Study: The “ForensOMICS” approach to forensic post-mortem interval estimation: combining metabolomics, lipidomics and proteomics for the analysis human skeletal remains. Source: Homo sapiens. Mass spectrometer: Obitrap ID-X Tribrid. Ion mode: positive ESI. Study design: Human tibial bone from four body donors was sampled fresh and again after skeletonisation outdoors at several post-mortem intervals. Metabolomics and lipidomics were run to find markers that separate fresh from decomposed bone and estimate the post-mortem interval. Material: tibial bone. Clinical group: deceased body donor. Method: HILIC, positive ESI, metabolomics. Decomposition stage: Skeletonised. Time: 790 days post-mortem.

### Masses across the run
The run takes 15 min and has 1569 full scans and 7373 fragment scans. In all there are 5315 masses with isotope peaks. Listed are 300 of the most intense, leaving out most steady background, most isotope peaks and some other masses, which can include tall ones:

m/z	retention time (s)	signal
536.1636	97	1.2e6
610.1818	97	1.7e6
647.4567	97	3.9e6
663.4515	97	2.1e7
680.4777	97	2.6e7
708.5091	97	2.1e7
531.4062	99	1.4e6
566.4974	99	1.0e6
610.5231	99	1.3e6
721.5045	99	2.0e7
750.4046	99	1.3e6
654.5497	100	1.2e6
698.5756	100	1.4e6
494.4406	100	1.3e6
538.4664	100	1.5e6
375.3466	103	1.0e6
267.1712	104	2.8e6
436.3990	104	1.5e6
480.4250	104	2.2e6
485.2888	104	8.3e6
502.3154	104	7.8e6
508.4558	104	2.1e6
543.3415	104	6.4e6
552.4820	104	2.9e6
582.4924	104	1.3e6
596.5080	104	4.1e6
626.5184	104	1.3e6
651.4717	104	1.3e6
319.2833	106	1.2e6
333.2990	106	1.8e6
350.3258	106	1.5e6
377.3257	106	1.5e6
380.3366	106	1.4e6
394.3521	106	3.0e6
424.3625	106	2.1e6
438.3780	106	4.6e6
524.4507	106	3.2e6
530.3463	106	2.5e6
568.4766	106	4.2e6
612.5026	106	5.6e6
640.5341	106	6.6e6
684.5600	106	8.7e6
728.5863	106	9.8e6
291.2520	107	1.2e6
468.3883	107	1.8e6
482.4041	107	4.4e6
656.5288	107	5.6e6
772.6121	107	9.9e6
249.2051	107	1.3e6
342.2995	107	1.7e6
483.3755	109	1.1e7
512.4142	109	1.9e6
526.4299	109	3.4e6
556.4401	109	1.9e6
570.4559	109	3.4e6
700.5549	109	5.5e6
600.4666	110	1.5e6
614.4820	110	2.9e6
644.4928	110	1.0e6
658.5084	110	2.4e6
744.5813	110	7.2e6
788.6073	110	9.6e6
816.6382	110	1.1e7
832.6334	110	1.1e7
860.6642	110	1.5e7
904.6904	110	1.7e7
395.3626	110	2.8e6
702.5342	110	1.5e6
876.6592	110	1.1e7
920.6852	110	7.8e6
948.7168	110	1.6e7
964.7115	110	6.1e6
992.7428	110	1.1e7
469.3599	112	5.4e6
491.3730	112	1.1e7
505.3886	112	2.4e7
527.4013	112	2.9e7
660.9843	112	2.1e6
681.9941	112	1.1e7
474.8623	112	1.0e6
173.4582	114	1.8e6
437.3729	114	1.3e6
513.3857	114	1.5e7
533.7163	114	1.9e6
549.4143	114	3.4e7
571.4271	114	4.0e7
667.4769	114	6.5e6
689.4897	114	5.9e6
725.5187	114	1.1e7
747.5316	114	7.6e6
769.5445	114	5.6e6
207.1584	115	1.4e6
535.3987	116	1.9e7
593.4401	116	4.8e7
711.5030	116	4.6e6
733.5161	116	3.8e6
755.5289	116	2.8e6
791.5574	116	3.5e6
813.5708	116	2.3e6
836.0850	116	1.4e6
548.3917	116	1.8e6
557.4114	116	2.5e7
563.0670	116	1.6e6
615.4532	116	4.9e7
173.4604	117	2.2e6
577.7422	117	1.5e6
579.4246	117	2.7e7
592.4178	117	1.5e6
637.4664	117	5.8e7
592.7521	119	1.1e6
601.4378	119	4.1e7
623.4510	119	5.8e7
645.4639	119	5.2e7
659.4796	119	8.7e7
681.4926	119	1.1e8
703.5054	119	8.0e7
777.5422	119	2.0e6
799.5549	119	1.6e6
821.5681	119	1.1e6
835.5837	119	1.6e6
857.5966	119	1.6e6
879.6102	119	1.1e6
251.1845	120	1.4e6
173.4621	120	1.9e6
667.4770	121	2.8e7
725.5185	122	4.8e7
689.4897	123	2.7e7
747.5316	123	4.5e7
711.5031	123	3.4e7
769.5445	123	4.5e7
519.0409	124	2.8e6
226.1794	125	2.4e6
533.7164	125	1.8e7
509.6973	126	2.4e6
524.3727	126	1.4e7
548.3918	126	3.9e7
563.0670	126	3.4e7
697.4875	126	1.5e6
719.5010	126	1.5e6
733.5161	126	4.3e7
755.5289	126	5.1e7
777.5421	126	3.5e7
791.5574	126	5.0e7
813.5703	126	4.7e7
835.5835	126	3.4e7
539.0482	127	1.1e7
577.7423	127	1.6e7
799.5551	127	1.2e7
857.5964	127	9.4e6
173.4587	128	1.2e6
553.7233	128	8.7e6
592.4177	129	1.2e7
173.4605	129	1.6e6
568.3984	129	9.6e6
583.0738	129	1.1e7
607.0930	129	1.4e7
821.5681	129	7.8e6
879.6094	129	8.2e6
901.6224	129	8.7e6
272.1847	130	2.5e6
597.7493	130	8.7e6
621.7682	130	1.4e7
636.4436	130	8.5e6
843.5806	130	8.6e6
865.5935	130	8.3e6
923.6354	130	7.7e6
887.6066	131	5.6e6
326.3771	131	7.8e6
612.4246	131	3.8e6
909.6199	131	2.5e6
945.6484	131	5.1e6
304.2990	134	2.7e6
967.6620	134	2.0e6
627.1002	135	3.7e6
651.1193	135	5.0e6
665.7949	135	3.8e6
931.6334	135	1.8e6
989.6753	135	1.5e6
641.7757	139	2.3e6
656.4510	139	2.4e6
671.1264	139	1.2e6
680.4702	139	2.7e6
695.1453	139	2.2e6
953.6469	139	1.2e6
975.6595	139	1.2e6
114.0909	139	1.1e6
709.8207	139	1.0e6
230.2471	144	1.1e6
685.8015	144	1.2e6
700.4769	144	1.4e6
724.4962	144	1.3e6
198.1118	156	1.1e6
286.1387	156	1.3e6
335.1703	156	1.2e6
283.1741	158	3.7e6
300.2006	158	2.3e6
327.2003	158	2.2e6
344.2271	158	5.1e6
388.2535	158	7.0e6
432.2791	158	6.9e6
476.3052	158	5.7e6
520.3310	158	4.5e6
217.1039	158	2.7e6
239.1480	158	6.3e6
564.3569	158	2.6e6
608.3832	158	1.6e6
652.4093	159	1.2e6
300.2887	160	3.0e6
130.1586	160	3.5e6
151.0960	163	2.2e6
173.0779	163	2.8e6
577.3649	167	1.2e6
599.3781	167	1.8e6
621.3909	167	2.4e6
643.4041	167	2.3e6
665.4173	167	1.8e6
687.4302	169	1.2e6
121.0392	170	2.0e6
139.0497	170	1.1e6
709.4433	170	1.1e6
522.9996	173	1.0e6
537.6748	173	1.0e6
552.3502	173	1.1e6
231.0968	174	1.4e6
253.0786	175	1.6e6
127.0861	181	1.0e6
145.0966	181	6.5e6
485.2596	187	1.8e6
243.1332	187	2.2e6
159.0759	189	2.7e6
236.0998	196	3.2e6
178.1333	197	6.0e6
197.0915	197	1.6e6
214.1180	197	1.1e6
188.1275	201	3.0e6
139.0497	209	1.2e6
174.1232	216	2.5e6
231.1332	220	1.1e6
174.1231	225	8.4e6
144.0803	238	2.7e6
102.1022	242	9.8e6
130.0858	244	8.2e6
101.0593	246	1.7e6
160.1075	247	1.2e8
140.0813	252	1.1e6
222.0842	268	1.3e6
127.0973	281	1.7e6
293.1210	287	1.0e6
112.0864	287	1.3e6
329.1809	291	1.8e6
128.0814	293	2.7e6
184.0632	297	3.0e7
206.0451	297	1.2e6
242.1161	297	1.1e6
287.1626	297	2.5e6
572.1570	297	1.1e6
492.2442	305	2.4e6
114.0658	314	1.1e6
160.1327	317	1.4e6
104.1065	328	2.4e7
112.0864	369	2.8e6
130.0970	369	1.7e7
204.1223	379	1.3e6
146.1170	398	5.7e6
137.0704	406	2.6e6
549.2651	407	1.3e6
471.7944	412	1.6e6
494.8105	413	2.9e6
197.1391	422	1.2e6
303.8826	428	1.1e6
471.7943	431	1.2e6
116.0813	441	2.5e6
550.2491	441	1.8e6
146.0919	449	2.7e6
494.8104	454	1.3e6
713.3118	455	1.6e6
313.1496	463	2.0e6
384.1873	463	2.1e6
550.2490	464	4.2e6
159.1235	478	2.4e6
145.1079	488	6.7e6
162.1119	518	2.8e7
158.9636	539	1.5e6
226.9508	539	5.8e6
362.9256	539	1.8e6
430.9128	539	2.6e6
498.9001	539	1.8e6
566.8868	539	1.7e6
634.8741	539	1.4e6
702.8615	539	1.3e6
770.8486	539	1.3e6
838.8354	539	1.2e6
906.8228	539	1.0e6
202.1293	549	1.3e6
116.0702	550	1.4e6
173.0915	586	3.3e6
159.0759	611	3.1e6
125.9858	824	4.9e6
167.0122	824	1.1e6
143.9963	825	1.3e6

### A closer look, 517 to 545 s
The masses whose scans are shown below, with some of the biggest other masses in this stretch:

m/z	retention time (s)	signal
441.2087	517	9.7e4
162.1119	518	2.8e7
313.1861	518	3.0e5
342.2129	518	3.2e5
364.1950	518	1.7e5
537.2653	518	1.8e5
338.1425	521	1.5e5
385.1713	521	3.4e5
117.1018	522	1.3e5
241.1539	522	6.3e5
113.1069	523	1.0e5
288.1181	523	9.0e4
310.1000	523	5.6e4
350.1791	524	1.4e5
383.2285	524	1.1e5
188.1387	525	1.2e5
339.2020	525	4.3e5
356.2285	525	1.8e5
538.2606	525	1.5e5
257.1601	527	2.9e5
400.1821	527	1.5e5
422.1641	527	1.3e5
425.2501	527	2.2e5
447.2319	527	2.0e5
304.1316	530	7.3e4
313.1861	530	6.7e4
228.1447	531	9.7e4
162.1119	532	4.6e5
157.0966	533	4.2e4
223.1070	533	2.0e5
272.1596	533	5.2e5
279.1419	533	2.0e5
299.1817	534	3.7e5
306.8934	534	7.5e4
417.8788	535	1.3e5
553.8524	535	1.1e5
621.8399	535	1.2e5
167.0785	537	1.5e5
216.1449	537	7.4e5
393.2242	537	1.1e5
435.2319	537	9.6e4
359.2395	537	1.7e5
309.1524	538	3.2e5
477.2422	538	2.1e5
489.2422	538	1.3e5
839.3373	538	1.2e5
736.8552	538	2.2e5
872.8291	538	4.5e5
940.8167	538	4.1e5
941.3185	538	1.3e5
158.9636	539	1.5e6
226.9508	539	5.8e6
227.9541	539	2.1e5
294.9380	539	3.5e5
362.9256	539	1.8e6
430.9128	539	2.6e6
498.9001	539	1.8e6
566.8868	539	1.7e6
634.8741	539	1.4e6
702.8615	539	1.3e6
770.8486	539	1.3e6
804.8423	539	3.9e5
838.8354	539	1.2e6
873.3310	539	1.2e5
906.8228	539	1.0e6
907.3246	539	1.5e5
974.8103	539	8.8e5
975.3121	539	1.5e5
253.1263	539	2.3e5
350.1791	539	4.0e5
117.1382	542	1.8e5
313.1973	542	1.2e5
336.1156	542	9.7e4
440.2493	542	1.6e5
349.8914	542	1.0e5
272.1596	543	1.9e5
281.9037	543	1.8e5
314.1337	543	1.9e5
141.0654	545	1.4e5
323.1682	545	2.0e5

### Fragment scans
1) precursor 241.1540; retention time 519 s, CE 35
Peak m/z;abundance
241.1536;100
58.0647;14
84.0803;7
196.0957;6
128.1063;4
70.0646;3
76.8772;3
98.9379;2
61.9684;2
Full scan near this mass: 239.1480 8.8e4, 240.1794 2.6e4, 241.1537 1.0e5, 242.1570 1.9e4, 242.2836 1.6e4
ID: Ion formula C12H21N2O3+; adduct and structure open. (p = 1.00). Class: Carboxylic acids and derivatives.
Annotated peaks:
- 241.1536 C12H21N2O3+ precursor
- 196.0957 C10H14NO3+ (C2H7N lost)
- 128.1063 C7H14NO+
- 84.0803 C5H10N+
- 70.0646 C4H8N+
- 58.0647 C3H8N+

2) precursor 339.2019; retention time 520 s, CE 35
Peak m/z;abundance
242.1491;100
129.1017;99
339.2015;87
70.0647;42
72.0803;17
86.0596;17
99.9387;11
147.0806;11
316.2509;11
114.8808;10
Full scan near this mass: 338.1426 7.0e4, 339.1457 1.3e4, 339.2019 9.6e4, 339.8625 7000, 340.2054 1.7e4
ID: Likely formula C16H26N4O4 ([M+H]+, ion C16H27N4O4+). (p = 0.93). Class: Carboxylic acids and derivatives.
Annotated peaks:
- 339.2015 C16H27N4O4+ precursor
- 242.1491 C11H20N3O3+ (C5H7NO lost)
- 147.0806 C10H11O+
- 129.1017 C6H13N2O+
- 86.0596 C4H8NO+
- 72.0803 C4H10N+
- 70.0647 C4H8N+

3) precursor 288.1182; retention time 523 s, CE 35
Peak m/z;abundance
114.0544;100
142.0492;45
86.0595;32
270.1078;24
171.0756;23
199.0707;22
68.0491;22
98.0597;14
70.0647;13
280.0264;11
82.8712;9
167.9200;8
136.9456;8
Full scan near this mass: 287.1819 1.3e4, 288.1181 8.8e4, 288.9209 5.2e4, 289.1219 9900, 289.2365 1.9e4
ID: Likely formula C11H17N3O6 ([M+H]+, ion C11H18N3O6+). (p = 0.82). Class: Carboxylic acids and derivatives.
Annotated peaks:
- 270.1078 C11H16N3O5+ (H2O lost)
- 199.0707 C8H11N2O4+ (C3H7NO2 lost)
- 171.0756 C7H11N2O3+
- 142.0492 C6H8NO3+
- 114.0544 C5H8NO2+
- 98.0597 C5H8NO+
- 86.0595 C4H8NO+
- 70.0647 C4H8N+
- 68.0491 C4H6N+

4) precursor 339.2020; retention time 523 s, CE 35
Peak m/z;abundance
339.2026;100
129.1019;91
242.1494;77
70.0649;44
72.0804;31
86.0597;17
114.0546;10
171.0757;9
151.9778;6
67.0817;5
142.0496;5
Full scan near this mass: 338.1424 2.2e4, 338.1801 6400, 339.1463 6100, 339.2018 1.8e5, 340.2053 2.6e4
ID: Likely formula C16H26N4O4 ([M+H]+, ion C16H27N4O4+). (p = 0.94). Class: Carboxylic acids and derivatives.
Annotated peaks:
- 339.2026 C16H27N4O4+ precursor
- 242.1494 C11H20N3O3+ (C5H7NO lost)
- 171.0757 C7H11N2O3+
- 142.0496 C6H8NO3+
- 129.1019 C6H13N2O+
- 114.0546 C5H8NO2+
- 86.0597 C4H8NO+
- 72.0804 C4H10N+
- 70.0649 C4H8N+

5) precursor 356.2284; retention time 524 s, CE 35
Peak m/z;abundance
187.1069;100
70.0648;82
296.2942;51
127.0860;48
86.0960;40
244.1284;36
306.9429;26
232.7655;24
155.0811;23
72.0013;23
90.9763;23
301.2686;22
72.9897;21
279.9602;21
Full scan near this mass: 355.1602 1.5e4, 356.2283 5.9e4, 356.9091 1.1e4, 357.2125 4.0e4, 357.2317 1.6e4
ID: Ion formula C16H30N5O4+; adduct and structure open. Another ion of the same compound would help confirm this. (p = 0.90).
Annotated peaks:
- 244.1284 C10H18N3O4+
- 187.1069 C8H15N2O3+
- 155.0811 C7H11N2O2+
- 127.0860 C6H11N2O+
- 86.0960 C5H12N+
- 70.0648 C4H8N+

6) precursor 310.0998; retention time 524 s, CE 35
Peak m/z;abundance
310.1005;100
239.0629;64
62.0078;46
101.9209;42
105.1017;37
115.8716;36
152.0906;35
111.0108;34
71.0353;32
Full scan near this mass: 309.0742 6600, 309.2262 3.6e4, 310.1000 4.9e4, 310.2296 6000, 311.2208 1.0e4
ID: Appears at about the same time as scan 3, and the two masses fit one molecule, C11H17N3O6, as [M+H]+ there and [M+Na]+ here. That would make the ion C11H17N3NaO6+.
Annotated peaks:
- 310.1005 C11H17N3NaO6+ precursor
- 239.0629 C8H12N2NaO5+ (C3H5NO lost)
- 152.0906 C5H14NO4+
- 105.1017 C4H13N2O+

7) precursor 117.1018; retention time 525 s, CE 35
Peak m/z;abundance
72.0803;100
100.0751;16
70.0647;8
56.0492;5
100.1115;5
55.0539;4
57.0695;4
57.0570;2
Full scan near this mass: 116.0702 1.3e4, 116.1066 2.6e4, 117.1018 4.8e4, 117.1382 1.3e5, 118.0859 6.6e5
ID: Ion formula C5H13N2O+; adduct and structure open. (p = 1.00).
Possible structures for C5H12N2O [M+H]+ (probability):
- N-(4-aminobutyl)formamide, NCCCCNC=O (in silico): 0.13
- none of these: 0.87
Annotated peaks:
- 100.0751 C5H10NO+ (NH3 lost)
- 72.0803 C4H10N+ (CH3NO lost)
- 70.0647 C4H8N+ (CH5NO lost)
- 56.0492 C3H6N+ (C2H7NO lost)
- 55.0539 C4H7+ (CH6N2O lost)

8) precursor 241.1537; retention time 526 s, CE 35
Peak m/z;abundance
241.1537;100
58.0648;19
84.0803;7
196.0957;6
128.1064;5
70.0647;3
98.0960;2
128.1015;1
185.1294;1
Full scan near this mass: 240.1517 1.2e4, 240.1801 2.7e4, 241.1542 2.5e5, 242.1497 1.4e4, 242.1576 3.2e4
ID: Ion formula C12H21N2O3+; adduct and structure open. (p = 1.00).
Annotated peaks:
- 241.1537 C12H21N2O3+ precursor
- 196.0957 C10H14NO3+ (C2H7N lost)
- 128.1064 C7H14NO+
- 98.0960 C6H12N+
- 84.0803 C5H10N+
- 70.0647 C4H8N+
- 58.0648 C3H8N+

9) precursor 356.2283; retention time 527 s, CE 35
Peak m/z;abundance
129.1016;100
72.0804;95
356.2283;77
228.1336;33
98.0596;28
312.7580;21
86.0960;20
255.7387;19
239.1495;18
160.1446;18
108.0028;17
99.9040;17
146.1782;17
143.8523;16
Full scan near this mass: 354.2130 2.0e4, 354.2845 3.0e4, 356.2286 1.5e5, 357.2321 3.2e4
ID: Ion formula C16H30N5O4+; adduct and structure open. Another ion of the same compound would help confirm this. (p = 0.92).
Annotated peaks:
- 356.2283 C16H30N5O4+ precursor
- 239.1495 C11H19N4O2+
- 228.1336 C10H18N3O3+
- 129.1016 C6H13N2O+
- 98.0596 C5H8NO+
- 86.0960 C5H12N+
- 72.0804 C4H10N+

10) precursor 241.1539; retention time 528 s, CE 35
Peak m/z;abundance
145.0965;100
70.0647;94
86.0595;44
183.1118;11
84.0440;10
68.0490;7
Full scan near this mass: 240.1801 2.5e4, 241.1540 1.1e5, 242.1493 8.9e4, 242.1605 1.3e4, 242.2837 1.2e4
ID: Likely formula C12H20N2O3 ([M+H]+, ion C12H21N2O3+). (p = 0.73).
Annotated peaks:
- 183.1118 C9H15N2O2+ (C3H6O lost)
- 145.0965 C6H13N2O2+ (C6H8O lost)
- 86.0595 C4H8NO+
- 84.0440 C4H6NO+
- 70.0647 C4H8N+
- 68.0490 C4H6N+

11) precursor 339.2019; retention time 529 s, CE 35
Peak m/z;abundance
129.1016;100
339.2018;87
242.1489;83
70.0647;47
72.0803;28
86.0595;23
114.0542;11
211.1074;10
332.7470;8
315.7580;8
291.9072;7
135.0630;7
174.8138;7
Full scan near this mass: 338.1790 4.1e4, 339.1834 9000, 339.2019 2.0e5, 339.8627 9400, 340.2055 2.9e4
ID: Likely formula C16H26N4O4 ([M+H]+, ion C16H27N4O4+). (p = 0.93).
Annotated peaks:
- 339.2018 C16H27N4O4+ precursor
- 242.1489 C11H20N3O3+ (C5H7NO lost)
- 211.1074 C10H15N2O3+
- 129.1016 C6H13N2O+
- 114.0542 C5H8NO2+
- 86.0595 C4H8NO+
- 72.0803 C4H10N+
- 70.0647 C4H8N+

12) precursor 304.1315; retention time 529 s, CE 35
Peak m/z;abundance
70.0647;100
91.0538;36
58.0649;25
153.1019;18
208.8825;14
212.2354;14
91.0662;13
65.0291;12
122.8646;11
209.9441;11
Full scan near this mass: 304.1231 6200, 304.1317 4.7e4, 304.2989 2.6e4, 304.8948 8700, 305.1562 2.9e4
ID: Likely formula C12H21N3O4S ([M+H]+, ion C12H22N3O4S+). (p = 0.94). Class: Carboxylic acids and derivatives.
Possible structures for C12H21N3O4S [M+H]+ (probability):
- Pro-Met-Gly, CSCCC(NC(=O)C1CCCN1)C(=O)NCC(=O)O: 0.50
- none of these: 0.50
Annotated peaks:
- 153.1019 C8H13N2O+
- 91.0538 C7H7+
- 70.0647 C4H8N+
- 58.0649 C3H8N+

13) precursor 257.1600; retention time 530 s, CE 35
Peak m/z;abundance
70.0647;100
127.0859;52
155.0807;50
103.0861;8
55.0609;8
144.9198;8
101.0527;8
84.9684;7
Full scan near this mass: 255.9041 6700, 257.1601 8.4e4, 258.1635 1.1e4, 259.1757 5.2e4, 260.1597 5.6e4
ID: Likely formula C11H20N4O3 ([M+H]+, ion C11H21N4O3+). (p = 0.97).
Possible structures for C11H20N4O3 [M+H]+ (probability):
- CNC(=O)C(C)NC(=O)C1CCCN1C(=O)CN (in silico): 0.10
- none of these: 0.90
Annotated peaks:
- 155.0807 C7H11N2O2+
- 127.0859 C6H11N2O+
- 103.0861 C4H11N2O+
- 70.0647 C4H8N+

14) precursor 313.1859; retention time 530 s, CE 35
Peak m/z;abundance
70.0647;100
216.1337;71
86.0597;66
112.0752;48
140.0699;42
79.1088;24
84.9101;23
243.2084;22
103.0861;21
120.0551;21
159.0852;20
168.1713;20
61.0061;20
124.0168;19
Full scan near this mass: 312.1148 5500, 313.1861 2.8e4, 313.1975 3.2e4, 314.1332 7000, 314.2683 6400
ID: Likely formula C14H24N4O4 ([M+H]+, ion C14H25N4O4+). (p = 0.94). Class: Carboxylic acids and derivatives.
Annotated peaks:
- 216.1337 C9H18N3O3+ (C5H7NO lost)
- 140.0699 C7H10NO2+
- 120.0551 C6H6N3+
- 112.0752 C6H10NO+
- 103.0861 C4H11N2O+
- 86.0597 C4H8NO+
- 70.0647 C4H8N+

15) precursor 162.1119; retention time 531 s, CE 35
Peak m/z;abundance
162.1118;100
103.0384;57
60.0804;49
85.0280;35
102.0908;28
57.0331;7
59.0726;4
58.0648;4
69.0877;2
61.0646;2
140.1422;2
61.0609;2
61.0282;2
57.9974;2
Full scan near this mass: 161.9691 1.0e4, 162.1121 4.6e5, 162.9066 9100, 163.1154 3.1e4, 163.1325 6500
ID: Ion formula C7H16NO3+; adduct and structure open. (p = 1.00).
Annotated peaks:
- 162.1118 C7H16NO3+ precursor
- 103.0384 C4H7O3+ (C3H9N lost)
- 102.0908 C5H12NO+ (C2H4O2 lost)
- 85.0280 C4H5O2+
- 60.0804 C3H10N+
- 58.0648 C3H8N+
- 57.0331 C3H5O+

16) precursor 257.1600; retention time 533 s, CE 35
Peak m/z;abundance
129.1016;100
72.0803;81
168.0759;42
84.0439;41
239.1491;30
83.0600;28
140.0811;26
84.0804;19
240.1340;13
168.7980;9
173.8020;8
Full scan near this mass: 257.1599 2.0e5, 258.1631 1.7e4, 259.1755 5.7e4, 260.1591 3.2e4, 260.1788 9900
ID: Likely formula C11H20N4O3 ([M+H]+, ion C11H21N4O3+). (p = 0.91).
Possible structures for C11H20N4O3 [M+H]+ (probability):
- NC(=O)CCC(N)C(=O)NCC(=O)N1CCCC1 (in silico): 0.21
- none of these: 0.79
Annotated peaks:
- 239.1491 C11H19N4O2+ (H2O lost)
- 168.0759 C7H10N3O2+ (C4H11NO lost)
- 140.0811 C6H10N3O+
- 129.1016 C6H13N2O+
- 84.0804 C5H10N+
- 84.0439 C4H6NO+
- 83.0600 C4H7N2+
- 72.0803 C4H10N+

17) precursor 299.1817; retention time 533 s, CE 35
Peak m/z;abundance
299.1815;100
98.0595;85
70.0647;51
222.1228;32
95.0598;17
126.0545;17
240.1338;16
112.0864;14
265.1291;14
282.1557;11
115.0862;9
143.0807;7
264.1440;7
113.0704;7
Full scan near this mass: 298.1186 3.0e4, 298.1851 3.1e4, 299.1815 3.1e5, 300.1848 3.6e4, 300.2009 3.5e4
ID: Likely formula C12H22N6O3 ([M+H]+, ion C12H23N6O3+). (p = 0.92). Class: Carboxylic acids and derivatives.
Possible structures for C12H22N6O3 [M+H]+ (probability):
- NC(=O)C(CCCN=C(N)N)NC(=O)CN1CCCC1=O (in silico): 0.09
- NC(=O)C(CCCN=C(N)N)NC(=O)C1CCCN1C=O (in silico): 0.05
- none of these: 0.86
Annotated peaks:
- 299.1815 C12H23N6O3+ precursor
- 264.1440 C12H18N5O2+ (H2O + NH3 lost)
- 240.1338 C11H18N3O3+ (CH5N3 lost)
- 222.1228 C11H16N3O2+ (CH7N3O lost)
- 143.0807 C6H11N2O2+
- 126.0545 C6H8NO2+
- 115.0862 C5H11N2O+
- 113.0704 C5H9N2O+
- 112.0864 C5H10N3+
- 98.0595 C5H8NO+
- 95.0598 C5H7N2+
- 70.0647 C4H8N+

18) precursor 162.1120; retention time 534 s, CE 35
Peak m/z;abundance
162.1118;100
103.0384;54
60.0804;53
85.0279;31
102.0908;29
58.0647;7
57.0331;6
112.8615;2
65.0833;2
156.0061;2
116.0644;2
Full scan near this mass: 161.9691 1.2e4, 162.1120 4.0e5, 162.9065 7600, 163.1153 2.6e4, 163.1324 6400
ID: Ion formula C7H16NO3+; adduct and structure open. (p = 1.00).
Annotated peaks:
- 162.1118 C7H16NO3+ precursor
- 103.0384 C4H7O3+ (C3H9N lost)
- 102.0908 C5H12NO+ (C2H4O2 lost)
- 85.0279 C4H5O2+
- 60.0804 C3H10N+
- 58.0647 C3H8N+
- 57.0331 C3H5O+

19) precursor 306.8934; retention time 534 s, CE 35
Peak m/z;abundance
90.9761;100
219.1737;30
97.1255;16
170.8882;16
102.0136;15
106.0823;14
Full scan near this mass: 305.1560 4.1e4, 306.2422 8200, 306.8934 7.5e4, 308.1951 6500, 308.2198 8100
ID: Likely inorganic or metal-containing ion. A better scan would help confirm this. (p = 0.78)

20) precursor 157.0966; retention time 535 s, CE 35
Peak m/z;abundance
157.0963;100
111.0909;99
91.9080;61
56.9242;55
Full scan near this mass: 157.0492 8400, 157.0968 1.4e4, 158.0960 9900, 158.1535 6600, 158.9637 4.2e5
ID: Ion formula C7H13N2O2+; adduct and structure open. May be an in-source fragment.

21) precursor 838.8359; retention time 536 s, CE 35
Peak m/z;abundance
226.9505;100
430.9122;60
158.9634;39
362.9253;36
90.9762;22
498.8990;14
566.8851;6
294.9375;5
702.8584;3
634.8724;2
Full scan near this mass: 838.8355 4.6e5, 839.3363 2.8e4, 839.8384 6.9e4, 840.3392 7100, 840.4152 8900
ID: Likely salt cluster ion. A better scan would help confirm this. (p = 0.88)

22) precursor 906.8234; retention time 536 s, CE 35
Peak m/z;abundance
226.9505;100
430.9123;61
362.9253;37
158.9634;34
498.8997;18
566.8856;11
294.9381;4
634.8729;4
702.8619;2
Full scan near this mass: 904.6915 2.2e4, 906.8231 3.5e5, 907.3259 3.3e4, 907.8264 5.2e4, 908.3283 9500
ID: Likely salt cluster ion. (p = 0.90)

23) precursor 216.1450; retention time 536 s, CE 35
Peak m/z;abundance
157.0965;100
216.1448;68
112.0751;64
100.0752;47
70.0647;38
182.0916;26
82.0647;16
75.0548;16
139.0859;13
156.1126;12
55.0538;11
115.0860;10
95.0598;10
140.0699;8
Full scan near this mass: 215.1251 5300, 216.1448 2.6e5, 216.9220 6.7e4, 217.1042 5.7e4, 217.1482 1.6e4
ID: Likely NC(=O)CNC(=O)CCCCN=C(N)N (C8H17N5O2, [M+H]+). (p = 0.71). Class: Carboxylic acids and derivatives.
Possible structures for C8H17N5O2 [M+H]+ (probability):
- NC(=O)CNC(=O)CCCCN=C(N)N: 0.71
- NCC(=O)NC(C=O)CCCN=C(N)N: 0.05
- none of these: 0.24
Annotated peaks:
- 216.1448 C8H18N5O2+ precursor
- 157.0965 C7H13N2O2+ from *CCCCC(=O)NCC(N)=O
- 156.1126 C7H14N3O+ (CH4N2O lost)
- 139.0859 C7H11N2O+ (CH7N3O lost)
- 115.0860 C5H11N2O+
- 112.0751 C6H10NO+
- 100.0752 C5H10NO+
- 95.0598 C5H7N2+
- 82.0647 C5H8N+
- 75.0548 C2H7N2O+
- 70.0647 C4H8N+
- 55.0538 C4H7+

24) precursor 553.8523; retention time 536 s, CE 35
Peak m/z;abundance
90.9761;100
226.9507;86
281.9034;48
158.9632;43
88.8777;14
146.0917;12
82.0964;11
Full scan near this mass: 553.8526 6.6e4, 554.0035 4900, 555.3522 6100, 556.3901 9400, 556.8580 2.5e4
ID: Likely inorganic or metal-containing ion. (p = 0.80)

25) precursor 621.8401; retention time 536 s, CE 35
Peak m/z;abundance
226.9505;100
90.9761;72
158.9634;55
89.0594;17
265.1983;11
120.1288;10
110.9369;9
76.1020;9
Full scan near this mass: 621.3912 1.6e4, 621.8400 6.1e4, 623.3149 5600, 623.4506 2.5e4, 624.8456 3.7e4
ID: Likely inorganic or metal-containing ion. (p = 0.80)

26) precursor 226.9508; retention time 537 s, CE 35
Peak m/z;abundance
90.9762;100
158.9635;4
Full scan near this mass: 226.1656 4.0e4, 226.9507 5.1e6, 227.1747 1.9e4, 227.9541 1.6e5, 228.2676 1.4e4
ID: Likely salt cluster ion. (p = 0.97)

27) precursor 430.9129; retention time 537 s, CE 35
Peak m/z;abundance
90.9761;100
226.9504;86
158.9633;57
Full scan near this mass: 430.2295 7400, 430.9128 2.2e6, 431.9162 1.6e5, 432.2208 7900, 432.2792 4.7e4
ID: Likely salt cluster ion. (p = 0.84)

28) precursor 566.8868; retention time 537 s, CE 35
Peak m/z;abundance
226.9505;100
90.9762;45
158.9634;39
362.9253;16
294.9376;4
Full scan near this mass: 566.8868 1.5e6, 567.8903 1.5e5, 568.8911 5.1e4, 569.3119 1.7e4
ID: Likely salt cluster ion. (p = 0.80)

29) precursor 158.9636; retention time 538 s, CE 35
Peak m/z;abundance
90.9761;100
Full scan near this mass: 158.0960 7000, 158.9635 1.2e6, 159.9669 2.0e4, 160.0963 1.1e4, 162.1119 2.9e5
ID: Likely salt cluster ion. (p = 0.65)

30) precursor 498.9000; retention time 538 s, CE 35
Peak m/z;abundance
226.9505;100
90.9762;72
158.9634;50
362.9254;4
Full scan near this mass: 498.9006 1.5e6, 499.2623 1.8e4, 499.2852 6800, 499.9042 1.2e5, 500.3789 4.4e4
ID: Likely salt cluster ion. (p = 0.96)

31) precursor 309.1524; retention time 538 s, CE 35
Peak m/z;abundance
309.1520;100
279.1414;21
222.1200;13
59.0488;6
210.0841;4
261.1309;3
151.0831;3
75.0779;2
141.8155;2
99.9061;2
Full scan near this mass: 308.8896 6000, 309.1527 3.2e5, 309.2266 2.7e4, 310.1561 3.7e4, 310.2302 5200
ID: Likely formula C12H22N4O4 ([M+Na]+, ion C12H22N4NaO4+). (p = 0.84).
Annotated peaks:
- 309.1520 C12H22N4NaO4+ precursor
- 279.1414 C11H20N4NaO3+ (CH2O lost)
- 261.1309 C11H18N4NaO2+ (CH4O2 lost)
- 222.1200 C9H17N3NaO2+ (C3H5NO2 lost)
- 210.0841 C7H13N3NaO3+ (C5H9NO lost)
- 151.0831 C6H12N2NaO+
- 59.0488 C3H7O+

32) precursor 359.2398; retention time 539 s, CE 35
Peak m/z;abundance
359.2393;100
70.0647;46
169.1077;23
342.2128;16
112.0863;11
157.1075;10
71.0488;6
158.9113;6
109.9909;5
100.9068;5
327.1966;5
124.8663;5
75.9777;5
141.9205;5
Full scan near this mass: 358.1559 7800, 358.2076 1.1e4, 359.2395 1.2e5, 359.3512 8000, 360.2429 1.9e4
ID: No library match. Tentative formulas, best first: C18H32N4NaO2+, score 0.12. Neutral losses: NH3 to 342.2128.

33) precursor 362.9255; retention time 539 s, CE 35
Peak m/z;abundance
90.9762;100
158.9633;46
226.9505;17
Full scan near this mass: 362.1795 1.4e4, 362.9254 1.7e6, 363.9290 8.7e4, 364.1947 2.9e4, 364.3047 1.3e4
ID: Likely salt cluster ion. (p = 0.80)

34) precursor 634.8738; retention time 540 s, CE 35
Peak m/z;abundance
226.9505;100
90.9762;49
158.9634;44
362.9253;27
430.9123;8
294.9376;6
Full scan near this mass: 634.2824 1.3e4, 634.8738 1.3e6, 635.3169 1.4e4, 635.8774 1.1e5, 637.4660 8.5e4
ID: Likely salt cluster ion. (p = 0.80)

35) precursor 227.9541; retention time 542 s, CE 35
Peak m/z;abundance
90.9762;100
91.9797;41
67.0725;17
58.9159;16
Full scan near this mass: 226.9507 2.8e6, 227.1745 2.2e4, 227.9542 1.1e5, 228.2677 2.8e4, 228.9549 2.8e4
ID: Likely inorganic or metal-containing ion. (p = 0.80)

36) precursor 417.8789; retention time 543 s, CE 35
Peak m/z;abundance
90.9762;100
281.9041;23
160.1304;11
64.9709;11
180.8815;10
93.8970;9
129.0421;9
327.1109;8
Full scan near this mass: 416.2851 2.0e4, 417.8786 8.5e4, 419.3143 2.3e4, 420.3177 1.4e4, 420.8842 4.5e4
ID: Likely inorganic or metal-containing ion. (p = 0.65)

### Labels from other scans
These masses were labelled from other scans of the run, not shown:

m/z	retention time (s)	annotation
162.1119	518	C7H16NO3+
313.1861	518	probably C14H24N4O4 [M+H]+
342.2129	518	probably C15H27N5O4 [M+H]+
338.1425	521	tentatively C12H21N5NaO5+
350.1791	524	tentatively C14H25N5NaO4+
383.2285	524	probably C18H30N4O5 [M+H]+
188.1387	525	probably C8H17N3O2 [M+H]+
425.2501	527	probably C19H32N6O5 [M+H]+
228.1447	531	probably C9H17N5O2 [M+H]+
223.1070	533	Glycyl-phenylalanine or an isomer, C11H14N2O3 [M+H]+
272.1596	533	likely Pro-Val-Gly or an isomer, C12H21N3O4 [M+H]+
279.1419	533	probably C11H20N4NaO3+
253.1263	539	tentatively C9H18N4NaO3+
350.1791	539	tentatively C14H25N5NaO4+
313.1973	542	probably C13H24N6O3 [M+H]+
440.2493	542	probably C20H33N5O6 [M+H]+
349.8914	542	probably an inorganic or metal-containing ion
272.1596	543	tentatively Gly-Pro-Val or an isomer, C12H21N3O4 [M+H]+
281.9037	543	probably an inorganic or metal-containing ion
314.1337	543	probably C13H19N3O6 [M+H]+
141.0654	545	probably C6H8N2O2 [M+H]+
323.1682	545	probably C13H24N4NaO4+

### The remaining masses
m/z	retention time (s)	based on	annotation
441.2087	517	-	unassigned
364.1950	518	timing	probably [M+Na]+ of the molecule that gives 342.2129 (C15H27N5O4)
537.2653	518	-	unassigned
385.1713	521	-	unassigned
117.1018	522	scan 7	C5H13N2O+
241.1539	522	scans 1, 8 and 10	probably C12H20N2O3 [M+H]+
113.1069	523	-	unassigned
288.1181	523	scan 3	probably C11H17N3O6 [M+H]+
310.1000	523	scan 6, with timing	probably [M+Na]+ of the molecule that gives 288.1181 (C11H17N3O6)
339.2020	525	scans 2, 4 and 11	probably C16H26N4O4 [M+H]+
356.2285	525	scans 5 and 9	probably C16H30N5O4+
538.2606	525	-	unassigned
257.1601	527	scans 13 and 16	probably C11H20N4O3 [M+H]+
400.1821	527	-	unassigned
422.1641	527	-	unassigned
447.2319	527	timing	probably [M+Na]+ of the molecule that gives 425.2501 (C19H32N6O5)
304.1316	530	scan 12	probably C12H21N3O4S [M+H]+
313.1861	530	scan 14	probably C14H24N4O4 [M+H]+
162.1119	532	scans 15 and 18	C7H16NO3+
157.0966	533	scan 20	probably C7H13N2O2+
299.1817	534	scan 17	probably C12H22N6O3 [M+H]+
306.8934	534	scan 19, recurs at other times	probably an inorganic or metal-containing ion (perhaps background, or a peak's tail)
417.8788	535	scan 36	probably an inorganic or metal-containing ion
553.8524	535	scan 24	probably an inorganic or metal-containing ion
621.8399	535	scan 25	probably an inorganic or metal-containing ion
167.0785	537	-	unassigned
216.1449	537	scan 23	likely NC(=O)CNC(=O)CCCCN=C(N)N, C8H17N5O2 [M+H]+
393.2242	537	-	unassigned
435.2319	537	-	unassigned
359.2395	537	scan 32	unassigned
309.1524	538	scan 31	probably C12H22N4O4 [M+Na]+
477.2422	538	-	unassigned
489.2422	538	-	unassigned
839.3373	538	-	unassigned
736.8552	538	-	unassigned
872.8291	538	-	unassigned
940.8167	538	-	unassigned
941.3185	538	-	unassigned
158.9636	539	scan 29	probably a salt cluster ion
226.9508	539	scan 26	probably a salt cluster ion
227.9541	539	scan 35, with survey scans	probably an isotope peak of 226.9508
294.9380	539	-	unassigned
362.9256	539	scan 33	probably a salt cluster ion
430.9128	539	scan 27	probably a salt cluster ion
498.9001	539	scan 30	probably a salt cluster ion
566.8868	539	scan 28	probably a salt cluster ion
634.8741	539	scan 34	probably a salt cluster ion
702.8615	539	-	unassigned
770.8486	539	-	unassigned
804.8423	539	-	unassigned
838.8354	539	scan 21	probably a salt cluster ion
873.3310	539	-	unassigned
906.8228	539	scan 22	probably a salt cluster ion
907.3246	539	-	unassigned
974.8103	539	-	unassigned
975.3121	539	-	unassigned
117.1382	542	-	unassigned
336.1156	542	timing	probably [M+Na]+ of the molecule that gives 314.1337 (C13H19N3O6)

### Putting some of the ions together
- At 518 s, 2 masses probably come from one molecule, C15H27N5O4: 342.2129 [M+H]+ and 364.1950 [M+Na]+.
- At 523 s, 2 masses probably come from one molecule, C11H17N3O6: 288.1181 [M+H]+ and 310.1000 [M+Na]+.
- At 527 s, 2 masses probably come from one molecule, C19H32N6O5: 425.2501 [M+H]+ and 447.2319 [M+Na]+.
- At 543 s, 2 masses probably come from one molecule, C13H19N3O6: 314.1337 [M+H]+ and 336.1156 [M+Na]+.